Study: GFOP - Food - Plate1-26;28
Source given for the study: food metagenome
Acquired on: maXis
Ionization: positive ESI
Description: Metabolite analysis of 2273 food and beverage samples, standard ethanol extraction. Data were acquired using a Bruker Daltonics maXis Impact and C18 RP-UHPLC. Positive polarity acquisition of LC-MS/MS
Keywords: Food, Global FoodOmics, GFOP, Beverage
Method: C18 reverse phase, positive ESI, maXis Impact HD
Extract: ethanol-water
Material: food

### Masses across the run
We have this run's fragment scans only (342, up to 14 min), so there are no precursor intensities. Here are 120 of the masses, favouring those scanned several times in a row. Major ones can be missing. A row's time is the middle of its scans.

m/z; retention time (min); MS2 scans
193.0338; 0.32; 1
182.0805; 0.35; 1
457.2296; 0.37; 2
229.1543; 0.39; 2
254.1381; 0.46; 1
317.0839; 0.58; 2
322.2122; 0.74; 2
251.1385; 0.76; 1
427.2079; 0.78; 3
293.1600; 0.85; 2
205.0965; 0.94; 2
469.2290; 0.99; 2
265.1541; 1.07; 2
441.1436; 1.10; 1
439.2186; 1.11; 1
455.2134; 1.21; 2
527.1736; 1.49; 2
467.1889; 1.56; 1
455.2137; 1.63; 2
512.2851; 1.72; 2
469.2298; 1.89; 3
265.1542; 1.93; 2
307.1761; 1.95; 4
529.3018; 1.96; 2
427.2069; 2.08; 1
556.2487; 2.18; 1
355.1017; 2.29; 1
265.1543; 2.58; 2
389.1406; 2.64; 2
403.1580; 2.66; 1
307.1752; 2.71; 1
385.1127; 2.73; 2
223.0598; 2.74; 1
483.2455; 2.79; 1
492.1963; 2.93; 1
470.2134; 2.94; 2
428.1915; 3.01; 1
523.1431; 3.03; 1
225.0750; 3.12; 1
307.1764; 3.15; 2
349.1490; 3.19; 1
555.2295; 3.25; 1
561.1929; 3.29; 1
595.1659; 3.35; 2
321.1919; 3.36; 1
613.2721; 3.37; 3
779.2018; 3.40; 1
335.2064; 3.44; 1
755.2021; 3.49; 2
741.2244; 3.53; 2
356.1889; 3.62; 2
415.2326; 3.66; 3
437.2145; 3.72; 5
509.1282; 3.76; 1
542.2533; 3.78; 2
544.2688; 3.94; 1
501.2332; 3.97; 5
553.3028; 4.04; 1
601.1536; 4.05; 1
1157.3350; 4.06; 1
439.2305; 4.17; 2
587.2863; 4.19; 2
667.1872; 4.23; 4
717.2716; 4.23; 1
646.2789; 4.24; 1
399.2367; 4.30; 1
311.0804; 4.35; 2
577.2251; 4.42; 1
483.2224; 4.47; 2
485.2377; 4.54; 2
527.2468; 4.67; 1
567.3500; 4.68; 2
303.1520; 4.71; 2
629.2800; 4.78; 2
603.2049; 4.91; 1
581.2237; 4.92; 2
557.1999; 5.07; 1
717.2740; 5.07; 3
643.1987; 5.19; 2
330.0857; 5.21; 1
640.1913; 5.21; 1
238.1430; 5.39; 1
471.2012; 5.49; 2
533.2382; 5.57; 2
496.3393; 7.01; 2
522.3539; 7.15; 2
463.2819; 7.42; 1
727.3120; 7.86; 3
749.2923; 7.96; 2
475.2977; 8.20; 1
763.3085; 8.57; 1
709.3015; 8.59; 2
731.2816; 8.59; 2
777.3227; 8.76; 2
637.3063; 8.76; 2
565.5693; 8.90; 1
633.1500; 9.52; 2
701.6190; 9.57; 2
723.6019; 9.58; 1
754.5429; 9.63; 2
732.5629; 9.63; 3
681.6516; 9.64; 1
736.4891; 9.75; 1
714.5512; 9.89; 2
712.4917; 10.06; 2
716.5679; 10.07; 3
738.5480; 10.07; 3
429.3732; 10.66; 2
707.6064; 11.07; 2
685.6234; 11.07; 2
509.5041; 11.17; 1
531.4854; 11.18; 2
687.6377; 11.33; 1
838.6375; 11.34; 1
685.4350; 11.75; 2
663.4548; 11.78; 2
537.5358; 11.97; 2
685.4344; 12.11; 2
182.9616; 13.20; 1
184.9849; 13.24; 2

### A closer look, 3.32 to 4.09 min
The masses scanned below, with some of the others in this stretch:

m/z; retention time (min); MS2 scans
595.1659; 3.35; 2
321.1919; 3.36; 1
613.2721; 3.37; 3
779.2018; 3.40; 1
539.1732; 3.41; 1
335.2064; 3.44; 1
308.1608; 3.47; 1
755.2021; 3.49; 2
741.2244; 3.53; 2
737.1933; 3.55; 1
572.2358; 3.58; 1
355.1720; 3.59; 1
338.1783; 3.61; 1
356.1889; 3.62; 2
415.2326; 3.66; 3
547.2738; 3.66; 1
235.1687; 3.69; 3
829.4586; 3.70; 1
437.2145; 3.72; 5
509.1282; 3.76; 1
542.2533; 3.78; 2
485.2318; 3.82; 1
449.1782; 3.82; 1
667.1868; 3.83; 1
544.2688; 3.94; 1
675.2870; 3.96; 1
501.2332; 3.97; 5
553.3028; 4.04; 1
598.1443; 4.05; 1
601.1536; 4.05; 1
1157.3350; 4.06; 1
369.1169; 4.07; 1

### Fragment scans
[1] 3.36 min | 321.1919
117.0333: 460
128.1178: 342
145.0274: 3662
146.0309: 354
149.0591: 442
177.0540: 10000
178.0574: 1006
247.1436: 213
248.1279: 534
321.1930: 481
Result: Likely formula C16H24N4O3 ([M+H]+, ion C16H25N4O3+). (p = 0.98).
Candidates for C16H24N4O3 [M+H]+, with the chance of each:
- CN=C(N)NCCCCNC(=O)C=Cc1ccc(O)c(OC)c1 (in silico) 20%
- something else 80%
Fragment ions:
- 117.0333 C8H5O+
- 145.0274 C9H5O2+
- 149.0591 C9H9O2+
- 177.0540 C10H9O3+
- 248.1279 C14H18NO3+ loss of C2H7N3
- 321.1930 C16H25N4O3+ precursor

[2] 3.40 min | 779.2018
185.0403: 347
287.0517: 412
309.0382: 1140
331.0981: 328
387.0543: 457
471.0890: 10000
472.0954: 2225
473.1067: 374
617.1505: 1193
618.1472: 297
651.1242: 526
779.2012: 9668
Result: [M+Na]+ of C33H40O20; probably CC1OC(OC2C(Oc3c(-c4ccc(O)cc4)oc4cc(OC5OC(CO)C(O)C(O)C5O)cc(O)c4c3=O)OC(CO)C(O)C2O)C(O)C(O)C1O or a near isomer. (p = 0.84).
Fragment ions:
- 287.0517 C13H12NaO6+
- 309.0382 C17H9O6+
- 779.2012 C33H40NaO20+ precursor

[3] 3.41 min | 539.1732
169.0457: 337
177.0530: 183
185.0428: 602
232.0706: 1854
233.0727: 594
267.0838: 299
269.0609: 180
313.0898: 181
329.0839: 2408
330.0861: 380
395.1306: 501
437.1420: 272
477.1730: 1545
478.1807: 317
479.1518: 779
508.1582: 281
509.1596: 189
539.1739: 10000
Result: Composition C23H32NaO13+; not identified further. (p = 1.00). Class: Saccharolipids.
Fragment ions:
- 169.0457 C6H10NaO4+
- 177.0530 C10H9O3+
- 185.0428 C8H9O5+
- 269.0609 C10H14NaO7+
- 477.1730 C22H30NaO10+ loss of CH2O3
- 478.1807 C22H31NaO10+•
- 509.1596 C22H30NaO12+ loss of CH2O
- 539.1739 C23H32NaO13+ precursor

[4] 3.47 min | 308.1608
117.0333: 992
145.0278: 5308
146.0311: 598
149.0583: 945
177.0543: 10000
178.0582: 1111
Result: Likely formula C15H21N3O4 ([M+H]+, ion C15H22N3O4+). (p = 0.88).
Candidates for C15H21N3O4 [M+H]+, with the chance of each:
- COc1cc(C=CC(=O)NCCCCNC(N)=O)ccc1O 35%
- something else 65%
Fragment ions:
- 117.0333 C8H5O+
- 145.0278 C9H5O2+
- 149.0583 C9H9O2+
- 177.0543 C10H9O3+

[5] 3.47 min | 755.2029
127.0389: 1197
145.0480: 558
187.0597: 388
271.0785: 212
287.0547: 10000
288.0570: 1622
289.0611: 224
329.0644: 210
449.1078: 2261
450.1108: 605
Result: [M+H]+ of C33H38O20; probably CC(O)(CC(=O)O)CC(=O)OCC1OC(Oc2c(-c3ccc(O)cc3)oc3cc(OC4OC(CO)C(O)C(O)C4O)cc(O)c3c2=O)C(O)C(O)C1O or a near isomer. (p = 0.89).
Fragment ions:
- 127.0389 C6H7O3+
- 145.0480 C6H9O4+
- 287.0547 C15H11O6+
- 449.1078 C21H21O11+

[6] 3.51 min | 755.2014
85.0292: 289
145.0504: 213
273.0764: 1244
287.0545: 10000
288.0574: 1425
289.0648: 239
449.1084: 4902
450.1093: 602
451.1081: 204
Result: [M+H]+ of C33H38O20; probably CC(O)(CC(=O)O)CC(=O)OCC1OC(Oc2c(-c3ccc(O)cc3)oc3cc(OC4OC(CO)C(O)C(O)C4O)cc(O)c3c2=O)C(O)C(O)C1O or a near isomer. (p = 0.86).
Fragment ions:
- 273.0764 C15H13O5+
- 287.0545 C15H11O6+
- 449.1084 C21H21O11+

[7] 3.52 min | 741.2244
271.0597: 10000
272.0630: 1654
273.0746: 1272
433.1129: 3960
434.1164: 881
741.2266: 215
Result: Composition C33H41O19+; not identified further. (p = 1.00).
Candidates for C33H41O19 [M]+, with the chance of each:
- Pelargonidin 3-robinobioside-5-glucoside, CC1OC(OCC2OC(Oc3cc4c(OC5OC(CO)C(O)C(O)C5O)cc(O)cc4[o+]c3-c3ccc(O)cc3)C(O)C(O)C2O)C(O)C(O)C1O 10%
- CC1OC(OCC2OC(Oc3cc4c(O)cc(OC5OC(CO)C(O)C(O)C5O)cc4[o+]c3-c3ccc(O)cc3)C(O)C(O)C2O)C(O)C(O)C1O 3%
- something else 87%
Fragment ions:
- 271.0597 C15H11O5+
- 273.0746 C15H13O5+
- 433.1129 C21H21O10+
- 741.2266 C33H41O19+ precursor

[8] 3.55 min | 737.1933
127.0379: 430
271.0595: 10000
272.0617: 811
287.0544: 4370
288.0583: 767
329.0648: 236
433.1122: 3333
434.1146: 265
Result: Ion formula probably C33H37O19+. Another ion of the same compound would help confirm this. (p = 0.73).
Fragment ions:
- 127.0379 C6H7O3+
- 271.0595 C15H11O5+
- 287.0544 C15H11O6+
- 433.1122 C21H21O10+

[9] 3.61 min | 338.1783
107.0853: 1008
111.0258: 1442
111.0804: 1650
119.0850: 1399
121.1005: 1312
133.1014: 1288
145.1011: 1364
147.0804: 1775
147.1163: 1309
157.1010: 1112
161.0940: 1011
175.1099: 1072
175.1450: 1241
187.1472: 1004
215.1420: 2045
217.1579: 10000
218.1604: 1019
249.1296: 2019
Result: Composition C18H28NO3S+; not identified further. (p = 0.98).
Fragment ions:
- 107.0853 C8H11+
- 111.0258 C6H7S+
- 111.0804 C7H11O+
- 119.0850 C9H11+
- 121.1005 C9H13+
- 133.1014 C10H13+
- 145.1011 C11H13+
- 147.0804 C10H11O+
- 147.1163 C11H15+
- 157.1010 C12H13+
- 175.1099 C12H15O+
- 187.1472 C14H19+
- 215.1420 C15H19O+
- 217.1579 C15H21O+
- 249.1296 C15H21OS+ loss of C3H7NO2

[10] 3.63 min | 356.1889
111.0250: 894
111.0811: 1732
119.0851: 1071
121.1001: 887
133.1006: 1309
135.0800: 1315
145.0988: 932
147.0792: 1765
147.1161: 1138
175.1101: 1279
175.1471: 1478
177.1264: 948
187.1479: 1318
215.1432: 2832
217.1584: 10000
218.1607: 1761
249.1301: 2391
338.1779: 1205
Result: Composition C18H30NO4S+; not identified further. (p = 0.93).
Fragment ions:
- 111.0250 C6H7S+
- 111.0811 C7H11O+
- 119.0851 C9H11+
- 121.1001 C9H13+
- 133.1006 C10H13+
- 135.0800 C9H11O+
- 147.0792 C10H11O+
- 147.1161 C11H15+
- 175.1101 C12H15O+
- 175.1471 C13H19+
- 177.1264 C12H17O+
- 187.1479 C14H19+
- 215.1432 C15H19O+
- 217.1584 C15H21O+
- 249.1301 C15H21OS+
- 338.1779 C18H28NO3S+ loss of H2O

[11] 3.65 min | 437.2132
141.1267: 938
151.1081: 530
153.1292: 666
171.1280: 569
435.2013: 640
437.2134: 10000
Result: Composition C21H34NaO8+; not identified further. Another ion of the same compound would help confirm this.

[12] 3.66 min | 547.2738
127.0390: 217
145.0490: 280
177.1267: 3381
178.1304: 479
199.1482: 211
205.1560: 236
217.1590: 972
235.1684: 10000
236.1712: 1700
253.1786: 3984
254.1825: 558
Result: Composition C26H43O12+; not identified further. (p = 1.00).
Fragment ions:
- 177.1267 C12H17O+
- 217.1590 C15H21O+
- 235.1684 C15H23O2+
- 253.1786 C15H25O3+

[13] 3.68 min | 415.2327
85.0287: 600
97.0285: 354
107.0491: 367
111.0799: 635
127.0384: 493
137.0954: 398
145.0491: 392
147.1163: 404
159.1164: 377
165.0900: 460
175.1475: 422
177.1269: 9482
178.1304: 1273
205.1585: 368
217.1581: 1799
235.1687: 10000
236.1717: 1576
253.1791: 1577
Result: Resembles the [M+H-H2O]+ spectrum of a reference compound (CC(=O)CCC1=C(C)C(OC2OC(CO)C(O)C(O)C2O)C(O)CC1(C)C, m/z 371.2064); the precursor differs by +C2H4O. Ion formula C21H35O8+. The scaffold is a hypothesis.
Fragment ions:
- 85.0287 C4H5O2+
- 97.0285 C5H5O2+
- 111.0799 C7H11O+
- 127.0384 C6H7O3+
- 137.0954 C9H13O+
- 145.0491 C6H9O4+
- 147.1163 C11H15+
- 177.1269 C12H17O+
- 217.1581 C15H21O+
- 235.1687 C15H23O2+
- 253.1791 C15H25O3+

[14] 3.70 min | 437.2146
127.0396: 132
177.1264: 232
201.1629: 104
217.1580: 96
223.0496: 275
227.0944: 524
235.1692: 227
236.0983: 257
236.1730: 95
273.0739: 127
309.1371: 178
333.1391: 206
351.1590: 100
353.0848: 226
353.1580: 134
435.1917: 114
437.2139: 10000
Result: Composition C21H34NaO8+; not identified further. Another ion of the same compound would help confirm this.

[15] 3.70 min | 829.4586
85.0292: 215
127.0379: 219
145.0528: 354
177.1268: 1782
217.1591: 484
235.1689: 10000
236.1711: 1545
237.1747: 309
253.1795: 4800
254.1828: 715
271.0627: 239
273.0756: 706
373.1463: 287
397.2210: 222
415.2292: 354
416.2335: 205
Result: Composition C42H69O16+; not identified further. (p = 0.95).
Fragment ions:
- 177.1268 C12H17O+
- 217.1591 C15H21O+
- 235.1689 C15H23O2+
- 253.1795 C15H25O3+
- 273.0756 C15H13O5+

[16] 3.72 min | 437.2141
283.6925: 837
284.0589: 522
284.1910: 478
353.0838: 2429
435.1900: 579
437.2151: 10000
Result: Composition C21H34NaO8+; not identified further. Another ion of the same compound would help confirm this.

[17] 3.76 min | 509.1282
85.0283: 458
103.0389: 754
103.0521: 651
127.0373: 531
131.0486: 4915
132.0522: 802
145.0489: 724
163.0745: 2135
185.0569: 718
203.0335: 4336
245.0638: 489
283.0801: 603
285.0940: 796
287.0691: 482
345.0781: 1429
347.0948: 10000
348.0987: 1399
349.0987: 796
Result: Ion formula probably C23H25O13+. (p = 0.64).
Fragment ions:
- 85.0283 C4H5O2+
- 103.0389 C4H7O3+
- 127.0373 C6H7O3+
- 131.0486 C9H7O+
- 145.0489 C6H9O4+
- 163.0745 C10H11O2+
- 203.0335 C11H7O4+
- 245.0638 C10H13O7+
- 283.0801 C13H15O7+
- 285.0940 C13H17O7+
- 345.0781 C14H17O10+
- 347.0948 C14H19O10+

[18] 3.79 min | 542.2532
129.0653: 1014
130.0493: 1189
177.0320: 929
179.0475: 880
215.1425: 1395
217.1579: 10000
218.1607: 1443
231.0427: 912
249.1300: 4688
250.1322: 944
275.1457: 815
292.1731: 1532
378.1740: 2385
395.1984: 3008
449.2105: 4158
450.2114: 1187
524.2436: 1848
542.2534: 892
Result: Likely formula C25H39N3O8S ([M+H]+, ion C25H40N3O8S+). (p = 0.92). Class: Carboxylic acids and derivatives.
Fragment ions:
- 129.0653 C5H9N2O2+
- 130.0493 C5H8NO3+
- 215.1425 C15H19O+
- 217.1579 C15H21O+
- 249.1300 C15H21OS+
- 275.1457 C17H23OS+
- 395.1984 C20H31N2O4S+
- 449.2105 C23H33N2O5S+ loss of C2H7NO3
- 524.2436 C25H38N3O7S+ loss of H2O
- 542.2534 C25H40N3O8S+ precursor

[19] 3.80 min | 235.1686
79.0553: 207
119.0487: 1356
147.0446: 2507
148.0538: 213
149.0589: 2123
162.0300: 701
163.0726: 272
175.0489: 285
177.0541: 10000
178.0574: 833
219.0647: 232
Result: Ion formula probably C15H23O2+. Much of the strong signal is not assigned to this ion.

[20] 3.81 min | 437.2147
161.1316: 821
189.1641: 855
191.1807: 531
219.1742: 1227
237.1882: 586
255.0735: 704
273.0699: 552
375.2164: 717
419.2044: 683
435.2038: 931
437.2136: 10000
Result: Composition C21H34NaO8+; not identified further. Another ion of the same compound would help confirm this.

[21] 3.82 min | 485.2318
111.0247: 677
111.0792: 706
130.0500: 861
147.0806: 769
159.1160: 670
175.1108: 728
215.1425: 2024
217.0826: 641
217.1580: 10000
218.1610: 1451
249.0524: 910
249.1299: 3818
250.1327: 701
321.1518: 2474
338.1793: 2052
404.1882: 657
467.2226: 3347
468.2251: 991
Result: Fragments with one fitting formula: 159.1160 C12H15+, 130.0500 C5H8NO3+.

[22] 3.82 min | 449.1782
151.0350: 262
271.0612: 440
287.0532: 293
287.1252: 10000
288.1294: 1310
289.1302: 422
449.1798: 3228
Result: Likely formula C21H30O9 ([M+Na]+, ion C21H30NaO9+). (p = 0.93).
Fragment ions:
- 287.1252 C15H20NaO4+
- 449.1798 C21H30NaO9+ precursor

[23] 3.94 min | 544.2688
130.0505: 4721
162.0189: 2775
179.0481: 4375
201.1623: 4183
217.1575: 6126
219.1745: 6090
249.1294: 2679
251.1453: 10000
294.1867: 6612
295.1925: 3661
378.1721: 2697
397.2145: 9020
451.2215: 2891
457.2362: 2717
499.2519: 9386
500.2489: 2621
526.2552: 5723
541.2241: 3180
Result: Mass differences fit H2O to 526.2552.

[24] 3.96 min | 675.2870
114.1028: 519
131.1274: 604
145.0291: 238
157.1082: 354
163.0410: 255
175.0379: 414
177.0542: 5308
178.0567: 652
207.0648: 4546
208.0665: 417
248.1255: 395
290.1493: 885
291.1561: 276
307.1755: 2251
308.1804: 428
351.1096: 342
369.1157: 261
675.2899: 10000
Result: Likely formula C32H42N4O12 ([M+H]+, ion C32H43N4O12+). (p = 0.90).
Candidates for C32H42N4O12 [M+H]+, with the chance of each:
- COc1cc(C=CC(=O)NCCCCNC(=N)N)ccc1OC1OC(COC(=O)C=Cc2cc(OC)c(O)c(OC)c2)C(O)C(O)C1O (in silico) 13%
- something else 87%
Fragment ions:
- 114.1028 C5H12N3+
- 157.1082 C6H13N4O+
- 175.0379 C10H7O3+
- 177.0542 C10H9O3+
- 290.1493 C15H20N3O3+
- 675.2899 C32H43N4O12+ precursor

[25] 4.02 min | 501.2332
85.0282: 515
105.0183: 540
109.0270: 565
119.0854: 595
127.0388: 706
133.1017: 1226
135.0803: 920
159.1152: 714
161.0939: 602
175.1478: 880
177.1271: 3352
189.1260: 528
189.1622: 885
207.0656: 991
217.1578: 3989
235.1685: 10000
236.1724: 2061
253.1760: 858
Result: Likely formula C24H36O11 ([M+H]+, ion C24H37O11+). (p = 0.90).
Fragment ions:
- 85.0282 C4H5O2+
- 105.0183 C3H5O4+
- 109.0270 C6H5O2+
- 119.0854 C9H11+
- 127.0388 C6H7O3+
- 133.1017 C10H13+
- 135.0803 C9H11O+
- 159.1152 C12H15+
- 175.1478 C13H19+
- 177.1271 C12H17O+
- 189.1260 C13H17O+
- 189.1622 C14H21+
- 207.0656 C11H11O4+
- 217.1578 C15H21O+
- 235.1685 C15H23O2+

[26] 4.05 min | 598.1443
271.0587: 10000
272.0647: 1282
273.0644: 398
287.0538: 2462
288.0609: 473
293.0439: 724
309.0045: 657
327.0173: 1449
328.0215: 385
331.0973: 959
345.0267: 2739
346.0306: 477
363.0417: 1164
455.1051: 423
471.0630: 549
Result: Candidate ion formulas, none certain: C28H30ClNNaO10+, score 0.16.

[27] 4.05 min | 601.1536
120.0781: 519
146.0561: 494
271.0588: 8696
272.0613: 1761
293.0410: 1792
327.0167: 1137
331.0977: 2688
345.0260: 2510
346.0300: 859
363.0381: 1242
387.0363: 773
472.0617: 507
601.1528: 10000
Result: Likely formula C27H30O14 ([M+Na]+, ion C27H30NaO14+). (p = 0.92).
Candidates for C27H30O14 [M+Na]+, with the chance of each:
- CC1OC(OCC2OC(Oc3ccc(-c4coc5cc(O)cc(O)c5c4=O)cc3)C(O)C(O)C2O)C(O)C(O)C1O 6%
- CC1OC(OC2C(Oc3ccc(-c4coc5cc(O)cc(O)c5c4=O)cc3)OC(CO)C(O)C2O)C(O)C(O)C1O 5%
- something else 89%
Fragment ions:
- 271.0588 C15H11O5+
- 293.0410 C15H10NaO5+
- 331.0977 C12H20NaO9+
- 601.1528 C27H30NaO14+ precursor

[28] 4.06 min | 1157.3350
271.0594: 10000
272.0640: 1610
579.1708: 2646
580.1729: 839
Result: Comes out with scan 27, and together they fit one molecule, C27H30O14, as [M+Na]+ there and [2M+H]+ here. That would make the ion C54H61O28+.
Candidates for C27H30O14 [2M+H]+, with the chance of each:
- Isorhoifolin, CC1OC(OCC2OC(Oc3cc(O)c4c(=O)cc(-c5ccc(O)cc5)oc4c3)C(O)C(O)C2O)C(O)C(O)C1O 16%
- Spherobioside, CC1OC(OCC2OC(Oc3cc(O)c4c(=O)c(-c5ccc(O)cc5)coc4c3)C(O)C(O)C2O)C(O)C(O)C1O 3%
- something else 81%
Fragment ions:
- 271.0594 C15H11O5+

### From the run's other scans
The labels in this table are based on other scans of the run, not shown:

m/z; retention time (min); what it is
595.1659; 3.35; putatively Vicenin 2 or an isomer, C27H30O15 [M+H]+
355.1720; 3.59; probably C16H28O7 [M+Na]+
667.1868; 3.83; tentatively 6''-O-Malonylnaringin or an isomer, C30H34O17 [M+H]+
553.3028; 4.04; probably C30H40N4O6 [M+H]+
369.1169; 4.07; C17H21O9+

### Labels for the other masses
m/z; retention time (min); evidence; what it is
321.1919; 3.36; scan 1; probably C16H24N4O3 [M+H]+
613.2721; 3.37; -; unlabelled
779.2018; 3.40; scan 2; likely CC1OC(OC2C(Oc3c(-c4ccc(O)cc4)oc4cc(OC5OC(CO)C(O)C(O)C5O)cc(O)c4c3=O)OC(CO)C(O)C2O)C(O)C(O)C1O or an isomer, C33H40O20 [M+Na]+
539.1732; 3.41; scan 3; C23H32NaO13+
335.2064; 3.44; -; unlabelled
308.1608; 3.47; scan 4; probably C15H21N3O4 [M+H]+
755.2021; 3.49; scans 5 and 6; likely CC(O)(CC(=O)O)CC(=O)OCC1OC(Oc2c(-c3ccc(O)cc3)oc3cc(OC4OC(CO)C(O)C(O)C4O)cc(O)c3c2=O)C(O)C(O)C1O or an isomer, C33H38O20 [M+H]+
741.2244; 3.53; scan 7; C33H41O19+
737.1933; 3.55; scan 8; tentatively C33H37O19+
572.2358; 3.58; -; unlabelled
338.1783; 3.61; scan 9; C18H28NO3S+
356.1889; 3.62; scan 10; C18H30NO4S+
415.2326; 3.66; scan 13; C21H35O8+
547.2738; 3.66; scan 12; C26H43O12+
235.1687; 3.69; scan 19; tentatively C15H23O2+ (the spectrum may be mixed)
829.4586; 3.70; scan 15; C42H69O16+
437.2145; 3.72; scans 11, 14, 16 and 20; probably C21H34NaO8+
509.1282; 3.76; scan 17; tentatively C23H25O13+
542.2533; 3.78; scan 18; probably C25H39N3O8S [M+H]+
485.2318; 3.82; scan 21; unlabelled
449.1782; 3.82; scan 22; probably C21H30O9 [M+Na]+
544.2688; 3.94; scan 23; unlabelled
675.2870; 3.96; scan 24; probably C32H42N4O12 [M+H]+
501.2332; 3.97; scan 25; probably C24H36O11 [M+H]+
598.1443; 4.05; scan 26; unlabelled
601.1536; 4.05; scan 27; probably C27H30O14 [M+Na]+
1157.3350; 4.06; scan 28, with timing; probably [2M+H]+ of the molecule that gives 601.1536 (C27H30O14)

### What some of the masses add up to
- At 4.05 min, 2 masses probably come from one molecule, C27H30O14: 601.1536 [M+Na]+ and 1157.3350 [2M+H]+.